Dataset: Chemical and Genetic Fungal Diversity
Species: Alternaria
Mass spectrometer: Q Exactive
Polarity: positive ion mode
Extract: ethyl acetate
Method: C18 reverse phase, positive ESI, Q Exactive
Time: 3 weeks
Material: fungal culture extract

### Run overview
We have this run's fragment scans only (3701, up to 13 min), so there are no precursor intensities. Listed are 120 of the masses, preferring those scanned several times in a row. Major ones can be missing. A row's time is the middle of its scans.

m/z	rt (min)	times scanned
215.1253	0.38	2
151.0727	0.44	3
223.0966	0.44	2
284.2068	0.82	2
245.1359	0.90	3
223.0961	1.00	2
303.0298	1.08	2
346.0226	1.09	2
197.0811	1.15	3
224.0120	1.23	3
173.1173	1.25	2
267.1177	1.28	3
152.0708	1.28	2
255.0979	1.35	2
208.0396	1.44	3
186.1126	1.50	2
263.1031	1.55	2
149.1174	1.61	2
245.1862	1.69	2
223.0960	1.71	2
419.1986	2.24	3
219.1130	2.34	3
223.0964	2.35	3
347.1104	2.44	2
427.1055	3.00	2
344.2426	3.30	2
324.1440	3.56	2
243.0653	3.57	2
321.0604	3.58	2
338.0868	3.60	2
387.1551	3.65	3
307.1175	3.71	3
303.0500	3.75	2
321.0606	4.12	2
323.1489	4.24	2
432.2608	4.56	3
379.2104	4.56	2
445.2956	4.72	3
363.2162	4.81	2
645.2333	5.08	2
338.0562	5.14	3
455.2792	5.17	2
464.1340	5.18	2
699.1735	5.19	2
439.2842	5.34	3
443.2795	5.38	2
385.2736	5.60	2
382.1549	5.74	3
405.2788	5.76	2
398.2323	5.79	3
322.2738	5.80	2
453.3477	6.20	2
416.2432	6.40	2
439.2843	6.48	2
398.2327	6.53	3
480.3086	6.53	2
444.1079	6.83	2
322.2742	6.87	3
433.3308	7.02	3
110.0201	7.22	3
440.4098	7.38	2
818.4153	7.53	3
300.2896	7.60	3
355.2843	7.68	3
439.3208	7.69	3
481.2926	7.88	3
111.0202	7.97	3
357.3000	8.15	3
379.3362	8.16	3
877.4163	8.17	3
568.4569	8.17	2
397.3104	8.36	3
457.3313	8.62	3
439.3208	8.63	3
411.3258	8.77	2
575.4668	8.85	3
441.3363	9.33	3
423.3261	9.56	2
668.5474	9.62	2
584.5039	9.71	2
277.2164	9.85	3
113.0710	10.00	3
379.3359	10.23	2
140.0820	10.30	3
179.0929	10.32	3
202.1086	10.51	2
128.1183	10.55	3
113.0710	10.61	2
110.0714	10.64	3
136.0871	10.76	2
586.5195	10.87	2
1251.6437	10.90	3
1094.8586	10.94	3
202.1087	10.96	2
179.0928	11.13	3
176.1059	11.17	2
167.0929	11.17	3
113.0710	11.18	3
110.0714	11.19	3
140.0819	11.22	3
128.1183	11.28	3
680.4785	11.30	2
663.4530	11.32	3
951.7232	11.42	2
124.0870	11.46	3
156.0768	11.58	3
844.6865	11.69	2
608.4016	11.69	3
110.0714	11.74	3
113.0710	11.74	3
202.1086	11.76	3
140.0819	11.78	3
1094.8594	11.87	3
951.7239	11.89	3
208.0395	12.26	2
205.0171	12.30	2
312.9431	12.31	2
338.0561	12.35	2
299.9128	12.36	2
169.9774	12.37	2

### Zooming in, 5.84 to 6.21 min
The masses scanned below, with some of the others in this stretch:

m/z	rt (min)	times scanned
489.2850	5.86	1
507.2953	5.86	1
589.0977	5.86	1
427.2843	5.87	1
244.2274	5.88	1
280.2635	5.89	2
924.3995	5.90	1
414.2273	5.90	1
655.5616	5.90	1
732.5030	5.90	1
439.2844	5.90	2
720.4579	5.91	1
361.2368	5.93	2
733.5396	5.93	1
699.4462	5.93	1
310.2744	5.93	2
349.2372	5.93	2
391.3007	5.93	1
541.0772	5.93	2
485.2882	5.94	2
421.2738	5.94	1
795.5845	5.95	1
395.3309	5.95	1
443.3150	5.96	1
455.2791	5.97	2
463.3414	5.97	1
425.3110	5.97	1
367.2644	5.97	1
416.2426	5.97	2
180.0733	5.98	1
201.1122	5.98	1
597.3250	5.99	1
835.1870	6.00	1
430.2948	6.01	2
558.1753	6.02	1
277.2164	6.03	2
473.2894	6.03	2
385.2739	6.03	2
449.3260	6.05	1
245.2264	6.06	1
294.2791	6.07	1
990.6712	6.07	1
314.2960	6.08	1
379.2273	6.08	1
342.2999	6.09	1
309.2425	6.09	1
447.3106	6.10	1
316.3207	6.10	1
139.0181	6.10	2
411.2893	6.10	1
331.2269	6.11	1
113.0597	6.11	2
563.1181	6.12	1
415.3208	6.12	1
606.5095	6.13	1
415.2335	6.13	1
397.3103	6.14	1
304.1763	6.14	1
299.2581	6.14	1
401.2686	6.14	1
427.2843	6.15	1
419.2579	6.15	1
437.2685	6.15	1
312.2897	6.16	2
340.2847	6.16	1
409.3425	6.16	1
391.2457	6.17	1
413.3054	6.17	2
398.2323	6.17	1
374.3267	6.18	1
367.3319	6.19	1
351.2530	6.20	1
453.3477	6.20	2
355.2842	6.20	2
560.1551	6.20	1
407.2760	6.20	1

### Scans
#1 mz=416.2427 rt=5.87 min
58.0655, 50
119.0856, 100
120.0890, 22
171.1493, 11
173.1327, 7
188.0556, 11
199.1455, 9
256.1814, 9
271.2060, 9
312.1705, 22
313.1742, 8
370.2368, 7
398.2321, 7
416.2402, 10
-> Ion C24H34NO5+, likely [M+H]+ of C24H33NO5; structure open.
Peaks: 416.2402 = C24H34NO5+ precursor; 398.2321 = C24H32NO4+ (loss of H2O); 370.2368 = C23H32NO3+ (loss of CH2O2); 271.2060 = C19H27O+; 188.0556 = C7H10NO5+; 173.1327 = C13H17+; 119.0856 = C9H11+; 58.0655 = C3H8N+

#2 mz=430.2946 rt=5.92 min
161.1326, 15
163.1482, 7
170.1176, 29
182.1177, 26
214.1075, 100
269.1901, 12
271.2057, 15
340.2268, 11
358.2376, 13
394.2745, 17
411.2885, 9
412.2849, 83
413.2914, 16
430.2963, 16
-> [M+H]+ of C26H39NO4; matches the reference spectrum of CCC(C)c1c(O)c(C(=O)C2C3C(C)CC(C)CC3C=CC2C2(C)OC2C)c(O)n1C.
Peaks: 430.2963 = C26H40NO4+ precursor; 412.2849 = C26H38NO3+ (loss of H2O); 394.2745 = C26H36NO2+ (loss of 2 H2O); 358.2376 = C22H32NO3+ (piece *C1C=CC2CC(C)CC(C)C2C1C(=O)c1c(O)c(C(C)CC)n(C)c1O); 340.2268 = C22H30NO2+ (loss of C4H10O2); 214.1075 = C10H16NO4+; 182.1177 = C10H16NO2+; 170.1176 = C9H16NO2+ (piece *c1c(O)c(C(C)CC)n(C)c1O); 163.1482 = C12H19+; 161.1326 = C12H17+

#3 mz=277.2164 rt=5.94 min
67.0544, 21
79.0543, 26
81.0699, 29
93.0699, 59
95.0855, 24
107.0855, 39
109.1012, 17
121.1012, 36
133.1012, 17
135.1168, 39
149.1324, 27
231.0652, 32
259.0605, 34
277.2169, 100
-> The ion is C18H29O2+.
Peaks: 277.2169 = C18H29O2+ precursor; 149.1324 = C11H17+; 135.1168 = C10H15+; 133.1012 = C10H13+; 109.1012 = C8H13+; 107.0855 = C8H11+; 95.0855 = C7H11+; 93.0699 = C7H9+; 81.0699 = C6H9+; 79.0543 = C6H7+; 67.0544 = C5H7+

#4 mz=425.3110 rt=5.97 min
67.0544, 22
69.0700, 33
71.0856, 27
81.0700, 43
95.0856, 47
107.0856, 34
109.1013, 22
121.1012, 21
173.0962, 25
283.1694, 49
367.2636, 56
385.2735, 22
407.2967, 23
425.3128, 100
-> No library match. No confident formula. By mass alone: 109.1013 C8H13+, 107.0856 C8H11+, 95.0856 C7H11+, 81.0700 C6H9+, 71.0856 C5H11+, 69.0700 C5H9+, 67.0544 C5H7+.

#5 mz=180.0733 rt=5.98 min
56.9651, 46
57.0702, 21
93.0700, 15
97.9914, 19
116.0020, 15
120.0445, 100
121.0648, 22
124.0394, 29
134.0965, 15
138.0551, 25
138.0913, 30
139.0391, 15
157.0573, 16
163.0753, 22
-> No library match. No confident formula. By mass alone: 134.0965 C9H12N+, 57.0702 C4H9+.

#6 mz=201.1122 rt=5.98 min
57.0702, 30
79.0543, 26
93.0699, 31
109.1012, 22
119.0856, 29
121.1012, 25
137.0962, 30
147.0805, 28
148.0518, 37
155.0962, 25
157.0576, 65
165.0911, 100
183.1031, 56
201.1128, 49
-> Ion C10H17O4+, likely [M+H]+ of C10H16O4; structure open.
Peaks: 201.1128 = C10H17O4+ precursor; 165.0911 = C10H13O2+ (loss of 2 H2O); 147.0805 = C10H11O+ (loss of 3 H2O); 137.0962 = C9H13O+ (loss of CH2O2 + H2O); 119.0856 = C9H11+; 109.1012 = C8H13+ (loss of C2H4O4); 93.0699 = C7H9+; 79.0543 = C6H7+; 57.0702 = C4H9+

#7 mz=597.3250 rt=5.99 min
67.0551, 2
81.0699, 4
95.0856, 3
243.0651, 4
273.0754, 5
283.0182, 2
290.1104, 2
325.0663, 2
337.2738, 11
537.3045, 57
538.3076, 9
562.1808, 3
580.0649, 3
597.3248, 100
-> Ion C29H50NaO11+, likely [M+Na]+ of C29H50O11; structure open.
Peaks: 597.3248 = C29H50NaO11+ precursor; 537.3045 = C27H46NaO9+ (loss of C2H4O2); 337.2738 = C21H37O3+; 273.0754 = C15H13O5+; 243.0651 = C14H11O4+; 95.0856 = C7H11+; 81.0699 = C6H9+

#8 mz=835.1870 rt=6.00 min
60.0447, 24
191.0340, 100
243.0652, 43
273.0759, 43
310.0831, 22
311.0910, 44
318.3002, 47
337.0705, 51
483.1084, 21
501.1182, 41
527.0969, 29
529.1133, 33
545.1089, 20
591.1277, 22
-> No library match. No confident formula. By mass alone: 60.0447 C2H6NO+.

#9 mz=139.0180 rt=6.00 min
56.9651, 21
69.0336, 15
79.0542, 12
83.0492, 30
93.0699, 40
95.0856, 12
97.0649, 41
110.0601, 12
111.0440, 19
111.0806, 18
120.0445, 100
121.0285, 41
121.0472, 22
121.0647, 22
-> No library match. No confident formula.

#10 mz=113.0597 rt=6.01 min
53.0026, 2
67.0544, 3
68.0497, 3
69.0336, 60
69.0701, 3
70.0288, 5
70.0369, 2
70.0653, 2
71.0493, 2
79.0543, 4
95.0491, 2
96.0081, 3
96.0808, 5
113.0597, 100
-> Tentatively (Hydroxyethyl)methacrylate, C=C(C)C(=O)OCCO (C6H10O3, [M+H-H2O]+).
Structure candidates for C6H10O3 [M+H-H2O]+, most likely first: (Hydroxyethyl)methacrylate, C=C(C)C(=O)OCCO (67%); other (33%)
Peaks: 113.0597 = C6H9O2+ precursor; 69.0701 = C5H9+ (loss of CO2); 69.0336 = C4H5O+ (loss of C2H4O); 67.0544 = C5H7+ (loss of CH2O2)

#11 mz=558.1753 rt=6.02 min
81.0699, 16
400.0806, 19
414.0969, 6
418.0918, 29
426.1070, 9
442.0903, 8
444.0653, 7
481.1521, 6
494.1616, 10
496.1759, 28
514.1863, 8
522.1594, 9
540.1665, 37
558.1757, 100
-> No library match. No confident formula. Mass differences fit CO2 to 514.1863. By mass alone: 81.0699 C6H9+.

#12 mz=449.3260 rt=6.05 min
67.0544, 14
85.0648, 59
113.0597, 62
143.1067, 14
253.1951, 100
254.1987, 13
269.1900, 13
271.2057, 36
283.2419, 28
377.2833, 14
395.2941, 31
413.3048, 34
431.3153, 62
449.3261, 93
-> Best ion formula, uncertain: C27H45O5+.
Peaks: 449.3261 = C27H45O5+ precursor; 431.3153 = C27H43O4+ (loss of H2O); 413.3048 = C27H41O3+ (loss of 2 H2O); 395.2941 = C27H39O2+ (loss of 3 H2O); 377.2833 = C27H37O+; 283.2419 = C21H31+; 271.2057 = C19H27O+; 143.1067 = C8H15O2+; 113.0597 = C6H9O2+; 85.0648 = C5H9O+; 67.0544 = C5H7+

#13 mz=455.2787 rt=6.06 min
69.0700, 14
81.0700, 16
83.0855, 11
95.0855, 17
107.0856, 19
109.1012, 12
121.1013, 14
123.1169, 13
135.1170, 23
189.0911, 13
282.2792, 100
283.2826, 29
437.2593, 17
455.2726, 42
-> Best ion formula, uncertain: C28H39O5+.
Peaks: 189.0911 = C12H13O2+; 135.1170 = C10H15+; 123.1169 = C9H15+; 109.1012 = C8H13+; 107.0856 = C8H11+; 95.0855 = C7H11+; 83.0855 = C6H11+; 81.0700 = C6H9+; 69.0700 = C5H9+

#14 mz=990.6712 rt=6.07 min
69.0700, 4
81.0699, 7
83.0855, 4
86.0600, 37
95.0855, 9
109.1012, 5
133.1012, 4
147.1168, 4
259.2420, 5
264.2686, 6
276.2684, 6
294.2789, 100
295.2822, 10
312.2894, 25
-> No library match. No confident formula. By mass alone: 109.1012 C8H13+, 95.0855 C7H11+, 86.0600 C4H8NO+, 81.0699 C6H9+.

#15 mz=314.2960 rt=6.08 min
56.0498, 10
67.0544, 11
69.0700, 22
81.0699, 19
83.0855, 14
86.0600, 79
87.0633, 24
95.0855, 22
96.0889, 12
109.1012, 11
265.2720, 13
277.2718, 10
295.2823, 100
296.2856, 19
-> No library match. No confident formula. By mass alone: 109.1012 C8H13+, 95.0855 C7H11+, 86.0600 C4H8NO+, 83.0855 C6H11+, 81.0699 C6H9+, 69.0700 C5H9+, 67.0544 C5H7+, 56.0498 C3H6N+.

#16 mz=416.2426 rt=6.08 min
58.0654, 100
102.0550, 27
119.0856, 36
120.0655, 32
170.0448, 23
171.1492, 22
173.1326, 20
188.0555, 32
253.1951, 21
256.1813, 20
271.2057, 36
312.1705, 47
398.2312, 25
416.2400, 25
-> Ion C24H34NO5+, likely [M+H]+ of C24H33NO5; structure open. A better scan would help confirm this.
Peaks: 416.2400 = C24H34NO5+ precursor; 271.2057 = C19H27O+; 253.1951 = C19H25+; 188.0555 = C7H10NO5+; 173.1326 = C13H17+; 170.0448 = C7H8NO4+; 120.0655 = C4H10NO3+; 119.0856 = C9H11+; 102.0550 = C4H8NO2+; 58.0654 = C3H8N+

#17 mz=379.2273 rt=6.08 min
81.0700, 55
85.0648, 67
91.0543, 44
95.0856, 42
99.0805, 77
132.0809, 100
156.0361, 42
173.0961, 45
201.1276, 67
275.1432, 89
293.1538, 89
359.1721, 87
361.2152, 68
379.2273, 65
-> Best ion formula, uncertain: C25H31O3+.
Peaks: 379.2273 = C25H31O3+ precursor; 361.2152 = C25H29O2+ (loss of H2O); 293.1538 = C20H21O2+ (loss of C5H10O); 275.1432 = C20H19O+; 201.1276 = C14H17O+; 173.0961 = C12H13O+; 99.0805 = C6H11O+; 95.0856 = C7H11+; 91.0543 = C7H7+; 85.0648 = C5H9O+; 81.0700 = C6H9+

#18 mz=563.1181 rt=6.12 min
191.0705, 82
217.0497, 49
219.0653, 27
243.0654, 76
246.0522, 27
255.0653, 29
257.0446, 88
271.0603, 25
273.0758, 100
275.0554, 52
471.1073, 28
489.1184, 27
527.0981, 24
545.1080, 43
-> Ion C29H23O12+, likely [M+H]+ of C29H22O12; structure open.
Peaks: 545.1080 = C29H21O11+ (loss of H2O); 527.0981 = C29H19O10+ (loss of 2 H2O); 489.1184 = C27H21O9+ (loss of C2H2O3); 471.1073 = C27H19O8+ (loss of C2H4O4); 275.0554 = C14H11O6+; 273.0758 = C15H13O5+; 271.0603 = C15H11O5+; 257.0446 = C14H9O5+; 255.0653 = C15H11O4+; 246.0522 = C13H10O5+•; 243.0654 = C14H11O4+; 219.0653 = C12H11O4+; 217.0497 = C12H9O4+; 191.0705 = C11H11O3+

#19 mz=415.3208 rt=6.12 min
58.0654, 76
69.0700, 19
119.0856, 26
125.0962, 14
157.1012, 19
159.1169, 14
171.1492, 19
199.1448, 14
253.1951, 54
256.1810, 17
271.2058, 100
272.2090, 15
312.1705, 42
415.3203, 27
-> Ion C27H43O3+, likely [M+H]+ of C27H42O3; structure open.
Structure candidates for C27H42O3 [M+H]+, most likely first: Smilagenone, CC1CCC2(OC1)OC1CC3C4CCC5CC(=O)CCC5(C)C4CCC3(C)C1C2C (25%); CC1CCC2(OC1)OC1CC3C4CC(O)C56CC5CCC6(C)C4CCC3(C)C1C2C (4%); other (71%)
Peaks: 415.3203 = C27H43O3+ precursor; 271.2058 = C19H27O+; 253.1951 = C19H25+; 159.1169 = C12H15+; 157.1012 = C12H13+; 125.0962 = C8H13O+; 119.0856 = C9H11+; 69.0700 = C5H9+

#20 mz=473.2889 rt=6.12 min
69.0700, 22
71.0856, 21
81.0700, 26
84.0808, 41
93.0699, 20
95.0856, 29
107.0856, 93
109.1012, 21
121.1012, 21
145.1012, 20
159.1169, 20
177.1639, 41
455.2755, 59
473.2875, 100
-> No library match. No confident formula. By mass alone: 159.1169 C12H15+, 145.1012 C11H13+, 109.1012 C8H13+, 107.0856 C8H11+, 95.0856 C7H11+, 93.0699 C7H9+, 84.0808 C5H10N+, 81.0700 C6H9+, 71.0856 C5H11+, 69.0700 C5H9+.

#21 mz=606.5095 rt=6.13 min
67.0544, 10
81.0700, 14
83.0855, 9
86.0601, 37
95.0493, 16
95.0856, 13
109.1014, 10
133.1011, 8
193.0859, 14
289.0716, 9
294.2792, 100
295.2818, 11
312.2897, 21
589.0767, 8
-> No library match. Ranked ion formulas (unconfirmed): C37H68NO5+ 0.84. Under C37H68NO5+: peaks explained: 312.2897 C19H38NO2+, 294.2792 C19H36NO+, 193.0859 C11H13O3+, 133.1011 C10H13+, 109.1014 C8H13+, 95.0856 C7H11+, 95.0493 C6H7O+, 83.0855 C6H11+, 81.0700 C6H9+, 67.0544 C5H7+.

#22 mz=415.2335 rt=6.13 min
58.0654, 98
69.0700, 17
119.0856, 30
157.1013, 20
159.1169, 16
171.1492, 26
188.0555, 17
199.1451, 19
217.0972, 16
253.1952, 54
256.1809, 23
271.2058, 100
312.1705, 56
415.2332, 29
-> Tentatively Tentoxin, CC(C)CC1NC(=O)C(C)N(C)C(=O)CNC(=O)C(=Cc2ccccc2)N(C)C1=O or a related isomer (C22H30N4O4, [M+H]+). A better scan would help confirm this.
Peaks: 415.2332 = C22H31N4O4+ precursor; 312.1705 = C18H22N3O2+; 271.2058 = C19H27O+; 256.1809 = C16H22N3+; 253.1952 = C19H25+; 217.0972 = C12H13N2O2+; 199.1451 = C10H19N2O2+; 171.1492 = C9H19N2O+; 159.1169 = C12H15+; 157.1013 = C12H13+; 119.0856 = C9H11+; 69.0700 = C5H9+; 58.0654 = C3H8N+

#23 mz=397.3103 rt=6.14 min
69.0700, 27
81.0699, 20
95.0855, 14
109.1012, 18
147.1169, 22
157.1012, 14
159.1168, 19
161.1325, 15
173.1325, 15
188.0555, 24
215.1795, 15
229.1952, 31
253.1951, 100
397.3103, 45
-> Appears at about the same time as scan 19, and together they fit one molecule, C27H42O3, as [M+H]+ there and [M+H-H2O]+ here. The ion is then C27H41O2+.
Peaks: 397.3103 = C27H41O2+ precursor; 253.1951 = C19H25+; 229.1952 = C17H25+; 215.1795 = C16H23+; 173.1325 = C13H17+; 161.1325 = C12H17+; 159.1168 = C12H15+; 157.1012 = C12H13+; 147.1169 = C11H15+; 109.1012 = C8H13+; 95.0855 = C7H11+; 81.0699 = C6H9+; 69.0700 = C5H9+

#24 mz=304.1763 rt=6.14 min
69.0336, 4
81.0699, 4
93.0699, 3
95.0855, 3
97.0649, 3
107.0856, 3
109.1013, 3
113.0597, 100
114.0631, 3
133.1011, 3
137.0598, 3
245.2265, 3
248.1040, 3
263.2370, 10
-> Likely C=C(C)C(=O)OCCOCCOCCOC(=O)C(=C)C (C14H22O6, [M+NH4]+). Class: Carboxylic acids and derivatives. A better scan would help confirm this.
Structure candidates for C14H22O6 [M+NH4]+, most likely first: C=C(C)C(=O)OCCOCCOCCOC(=O)C(=C)C (71%); other (29%)
Peaks: 113.0597 = C6H9O2+ (piece *CCOC(=O)C(=C)C); 81.0699 = C6H9+

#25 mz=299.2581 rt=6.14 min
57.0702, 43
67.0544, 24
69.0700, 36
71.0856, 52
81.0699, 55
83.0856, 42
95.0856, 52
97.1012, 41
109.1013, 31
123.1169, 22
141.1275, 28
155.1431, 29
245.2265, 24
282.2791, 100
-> Ion C18H35O3+, likely [M+H]+ of C18H34O3; structure open. Class: Fatty Acyls.
Structure candidates for C18H34O3 [M+H]+, most likely first: 9-Oxooctadecanoic acid, CCCCCCCCCC(=O)CCCCCCCC(=O)O (46%); 10-Oxooctadecanoic acid, CCCCCCCCC(=O)CCCCCCCCC(=O)O (5%); FA 18:1+1O, CCCCCCCCC1OC1CCCCCCCC(=O)O (4%); other (45%)
Peaks: 245.2265 = C18H29+ (loss of 3 H2O); 155.1431 = C10H19O+; 141.1275 = C9H17O+; 123.1169 = C9H15+; 109.1013 = C8H13+; 97.1012 = C7H13+; 95.0856 = C7H11+; 83.0856 = C6H11+; 81.0699 = C6H9+; 71.0856 = C5H11+; 69.0700 = C5H9+; 67.0544 = C5H7+; 57.0702 = C4H9+

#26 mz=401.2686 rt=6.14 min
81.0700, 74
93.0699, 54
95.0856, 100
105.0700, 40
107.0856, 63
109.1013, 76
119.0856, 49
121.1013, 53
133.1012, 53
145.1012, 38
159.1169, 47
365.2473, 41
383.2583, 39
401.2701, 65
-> The ion is C25H37O4+.
Peaks: 401.2701 = C25H37O4+ precursor; 383.2583 = C25H35O3+ (loss of H2O); 365.2473 = C25H33O2+ (loss of 2 H2O); 159.1169 = C12H15+; 145.1012 = C11H13+; 133.1012 = C10H13+; 119.0856 = C9H11+; 109.1013 = C8H13+; 107.0856 = C8H11+; 105.0700 = C8H9+; 95.0856 = C7H11+; 93.0699 = C7H9+; 81.0700 = C6H9+

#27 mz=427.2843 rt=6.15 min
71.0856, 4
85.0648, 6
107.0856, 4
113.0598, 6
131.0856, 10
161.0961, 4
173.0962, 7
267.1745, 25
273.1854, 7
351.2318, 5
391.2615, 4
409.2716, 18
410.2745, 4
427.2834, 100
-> Ion C27H39O4+, likely [M+H]+ of C27H38O4; structure open. Class: Steroids and steroid derivatives.
Peaks: 427.2834 = C27H39O4+ precursor; 351.2318 = C24H31O2+ (loss of C3H8O2); 273.1854 = C18H25O2+; 267.1745 = C19H23O+; 173.0962 = C12H13O+; 161.0961 = C11H13O+; 131.0856 = C10H11+; 113.0598 = C6H9O2+; 107.0856 = C8H11+; 85.0648 = C5H9O+; 71.0856 = C5H11+

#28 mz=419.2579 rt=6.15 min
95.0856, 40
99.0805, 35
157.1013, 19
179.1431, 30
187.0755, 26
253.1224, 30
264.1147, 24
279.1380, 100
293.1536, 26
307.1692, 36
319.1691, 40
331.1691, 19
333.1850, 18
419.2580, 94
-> Best ion formula, uncertain: C28H35O3+.
Peaks: 419.2580 = C28H35O3+ precursor; 333.1850 = C23H25O2+ (loss of C5H10O); 331.1691 = C23H23O2+ (loss of C5H12O); 319.1691 = C22H23O2+; 307.1692 = C21H23O2+; 293.1536 = C20H21O2+; 279.1380 = C19H19O2+; 264.1147 = C18H16O2+•; 253.1224 = C17H17O2+; 187.0755 = C12H11O2+; 179.1431 = C12H19O+; 157.1013 = C12H13+; 99.0805 = C6H11O+; 95.0856 = C7H11+

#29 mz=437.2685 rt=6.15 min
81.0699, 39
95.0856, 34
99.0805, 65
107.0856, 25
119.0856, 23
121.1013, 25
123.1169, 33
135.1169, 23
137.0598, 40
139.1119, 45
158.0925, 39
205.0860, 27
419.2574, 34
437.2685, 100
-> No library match. Ranked ion formulas (unconfirmed): C20H41N2O6S+ 0.14. Mass differences fit H2O to 419.2574. By mass alone: 158.0925 C6H12N3O2+, 139.1119 C9H15O+, 137.0598 C8H9O2+, 135.1169 C10H15+, 123.1169 C9H15+, 119.0856 C9H11+, 107.0856 C8H11+, 99.0805 C6H11O+, 95.0856 C7H11+, 81.0699 C6H9+.

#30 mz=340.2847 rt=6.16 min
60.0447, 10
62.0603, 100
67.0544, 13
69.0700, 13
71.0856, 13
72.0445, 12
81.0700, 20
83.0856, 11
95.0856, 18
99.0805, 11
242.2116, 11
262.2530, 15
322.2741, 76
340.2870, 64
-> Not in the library, but it fragments like NAE 18:2 offset by +15.9949 = +O. So [M+H]+ of C20H37NO3. The formula is firmer than the structure.
Peaks: 340.2870 = C20H38NO3+ precursor; 322.2741 = C20H36NO2+ (loss of H2O); 99.0805 = C6H11O+; 95.0856 = C7H11+; 83.0856 = C6H11+; 81.0700 = C6H9+; 71.0856 = C5H11+; 69.0700 = C5H9+; 67.0544 = C5H7+; 62.0603 = C2H8NO+; 60.0447 = C2H6NO+

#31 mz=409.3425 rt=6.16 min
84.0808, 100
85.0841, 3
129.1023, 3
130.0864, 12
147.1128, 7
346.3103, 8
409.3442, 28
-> Ion C24H45N2O3+, likely [M+H]+ of C24H44N2O3; structure open. Class: Carboxylic acids and derivatives.
Peaks: 409.3442 = C24H45N2O3+ precursor; 346.3103 = C23H40NO+ (loss of CH5NO2); 147.1128 = C6H15N2O2+; 130.0864 = C6H12NO2+; 84.0808 = C5H10N+

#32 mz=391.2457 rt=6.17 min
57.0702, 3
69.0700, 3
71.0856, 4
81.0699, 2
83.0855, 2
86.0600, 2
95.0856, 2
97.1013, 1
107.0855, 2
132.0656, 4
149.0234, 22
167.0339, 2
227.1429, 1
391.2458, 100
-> Ion C21H36NaO5+, likely [M+Na]+ of C21H36O5; structure open. A better scan would help confirm this.
Peaks: 391.2458 = C21H36NaO5+ precursor; 167.0339 = C8H7O4+; 149.0234 = C8H5O3+; 107.0855 = C8H11+; 97.1013 = C7H13+; 95.0856 = C7H11+; 83.0855 = C6H11+; 81.0699 = C6H9+; 71.0856 = C5H11+; 69.0700 = C5H9+; 57.0702 = C4H9+

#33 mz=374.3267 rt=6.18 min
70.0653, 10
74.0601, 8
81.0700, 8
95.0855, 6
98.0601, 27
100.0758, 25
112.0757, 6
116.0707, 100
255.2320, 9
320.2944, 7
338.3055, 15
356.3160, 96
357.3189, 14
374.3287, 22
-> Tentatively the lipid Cer 21:0;O3 (C21H43NO4, [M+H]+).
Peaks: 374.3287 = C21H44NO4+ precursor; 356.3160 = C21H42NO3+ (loss of H2O); 338.3055 = C21H40NO2+ (loss of 2 H2O); 320.2944 = C21H38NO+ (loss of 3 H2O); 255.2320 = C16H31O2+; 116.0707 = C5H10NO2+; 112.0757 = C6H10NO+; 100.0758 = C5H10NO+; 98.0601 = C5H8NO+; 95.0855 = C7H11+; 81.0700 = C6H9+; 74.0601 = C3H8NO+; 70.0653 = C4H8N+

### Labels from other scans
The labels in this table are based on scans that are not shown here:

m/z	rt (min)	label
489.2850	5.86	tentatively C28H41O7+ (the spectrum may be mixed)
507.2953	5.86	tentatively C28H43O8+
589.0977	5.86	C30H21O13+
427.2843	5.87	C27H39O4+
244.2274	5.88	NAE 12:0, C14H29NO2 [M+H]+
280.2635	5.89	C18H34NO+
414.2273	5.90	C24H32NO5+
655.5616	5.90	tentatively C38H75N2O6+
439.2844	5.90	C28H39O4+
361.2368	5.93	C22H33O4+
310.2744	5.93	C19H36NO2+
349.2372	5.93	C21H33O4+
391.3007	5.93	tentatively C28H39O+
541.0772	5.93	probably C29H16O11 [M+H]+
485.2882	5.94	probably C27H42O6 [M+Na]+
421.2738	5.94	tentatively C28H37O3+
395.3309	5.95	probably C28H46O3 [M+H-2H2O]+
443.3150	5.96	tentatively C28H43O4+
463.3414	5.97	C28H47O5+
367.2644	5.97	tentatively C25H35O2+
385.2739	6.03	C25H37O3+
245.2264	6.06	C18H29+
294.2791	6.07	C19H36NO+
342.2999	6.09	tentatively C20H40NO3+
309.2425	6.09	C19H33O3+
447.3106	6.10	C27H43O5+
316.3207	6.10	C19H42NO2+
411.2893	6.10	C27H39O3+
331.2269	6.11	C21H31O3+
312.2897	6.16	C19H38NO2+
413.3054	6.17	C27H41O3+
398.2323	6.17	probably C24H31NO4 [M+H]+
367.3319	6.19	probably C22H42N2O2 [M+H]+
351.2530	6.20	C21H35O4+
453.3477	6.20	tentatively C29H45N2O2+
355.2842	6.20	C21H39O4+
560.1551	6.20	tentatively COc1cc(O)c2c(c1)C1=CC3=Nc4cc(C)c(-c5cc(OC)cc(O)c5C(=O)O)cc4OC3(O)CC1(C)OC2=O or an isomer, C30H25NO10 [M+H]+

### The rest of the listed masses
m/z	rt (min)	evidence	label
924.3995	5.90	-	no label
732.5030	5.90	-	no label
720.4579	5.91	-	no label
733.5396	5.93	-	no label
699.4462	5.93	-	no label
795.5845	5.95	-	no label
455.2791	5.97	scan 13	tentatively C28H39O5+
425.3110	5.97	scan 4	no label
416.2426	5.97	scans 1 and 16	probably C24H33NO5 [M+H]+
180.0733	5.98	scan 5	no label
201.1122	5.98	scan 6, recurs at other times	probably C10H16O4 [M+H]+ (perhaps background, or a peak's tail)
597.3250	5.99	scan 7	probably C29H50O11 [M+Na]+
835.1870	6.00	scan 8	no label
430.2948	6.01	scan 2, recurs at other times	putatively CCC(C)c1c(O)c(C(=O)C2C3C(C)CC(C)CC3C=CC2C2(C)OC2C)c(O)n1C, C26H39NO4 [M+H]+ (perhaps background, or a peak's tail)
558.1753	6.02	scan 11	no label
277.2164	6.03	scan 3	C18H29O2+
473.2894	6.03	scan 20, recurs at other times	no label (perhaps background, or a peak's tail)
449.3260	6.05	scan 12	tentatively C27H45O5+
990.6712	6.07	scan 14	no label
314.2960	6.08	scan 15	no label
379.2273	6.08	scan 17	tentatively C25H31O3+
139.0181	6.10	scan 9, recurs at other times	no label (perhaps background, or a peak's tail)
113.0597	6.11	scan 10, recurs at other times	tentatively (Hydroxyethyl)methacrylate, C6H10O3 [M+H-H2O]+, usually a lab contaminant (perhaps background, or a peak's tail)
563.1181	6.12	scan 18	probably C29H22O12 [M+H]+
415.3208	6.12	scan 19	probably C27H42O3 [M+H]+
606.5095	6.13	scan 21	no label
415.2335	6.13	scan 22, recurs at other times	tentatively Tentoxin or an isomer, C22H30N4O4 [M+H]+ (perhaps background, or a peak's tail)
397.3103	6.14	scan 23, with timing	probably [M+H-H2O]+ of the molecule that gives 415.3208 (C27H42O3)
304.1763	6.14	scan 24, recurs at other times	likely C=C(C)C(=O)OCCOCCOCCOC(=O)C(=C)C, C14H22O6 [M+NH4]+, usually a lab contaminant (perhaps background, or a peak's tail)
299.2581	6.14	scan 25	probably C18H34O3 [M+H]+
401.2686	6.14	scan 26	C25H37O4+
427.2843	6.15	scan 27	probably C27H38O4 [M+H]+
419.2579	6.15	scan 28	tentatively C28H35O3+
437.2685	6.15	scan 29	no label
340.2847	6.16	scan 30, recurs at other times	probably C20H37NO3 [M+H]+ (perhaps background, or a peak's tail)
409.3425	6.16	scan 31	probably C24H44N2O3 [M+H]+
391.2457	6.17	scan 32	probably C21H36O5 [M+Na]+
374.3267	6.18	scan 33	tentatively Cer 21:0;O3, C21H43NO4 [M+H]+
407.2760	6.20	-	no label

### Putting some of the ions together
- At 6.12 min, 2 masses probably come from one molecule, C27H42O3: 415.3208 [M+H]+ and 397.3103 [M+H-H2O]+.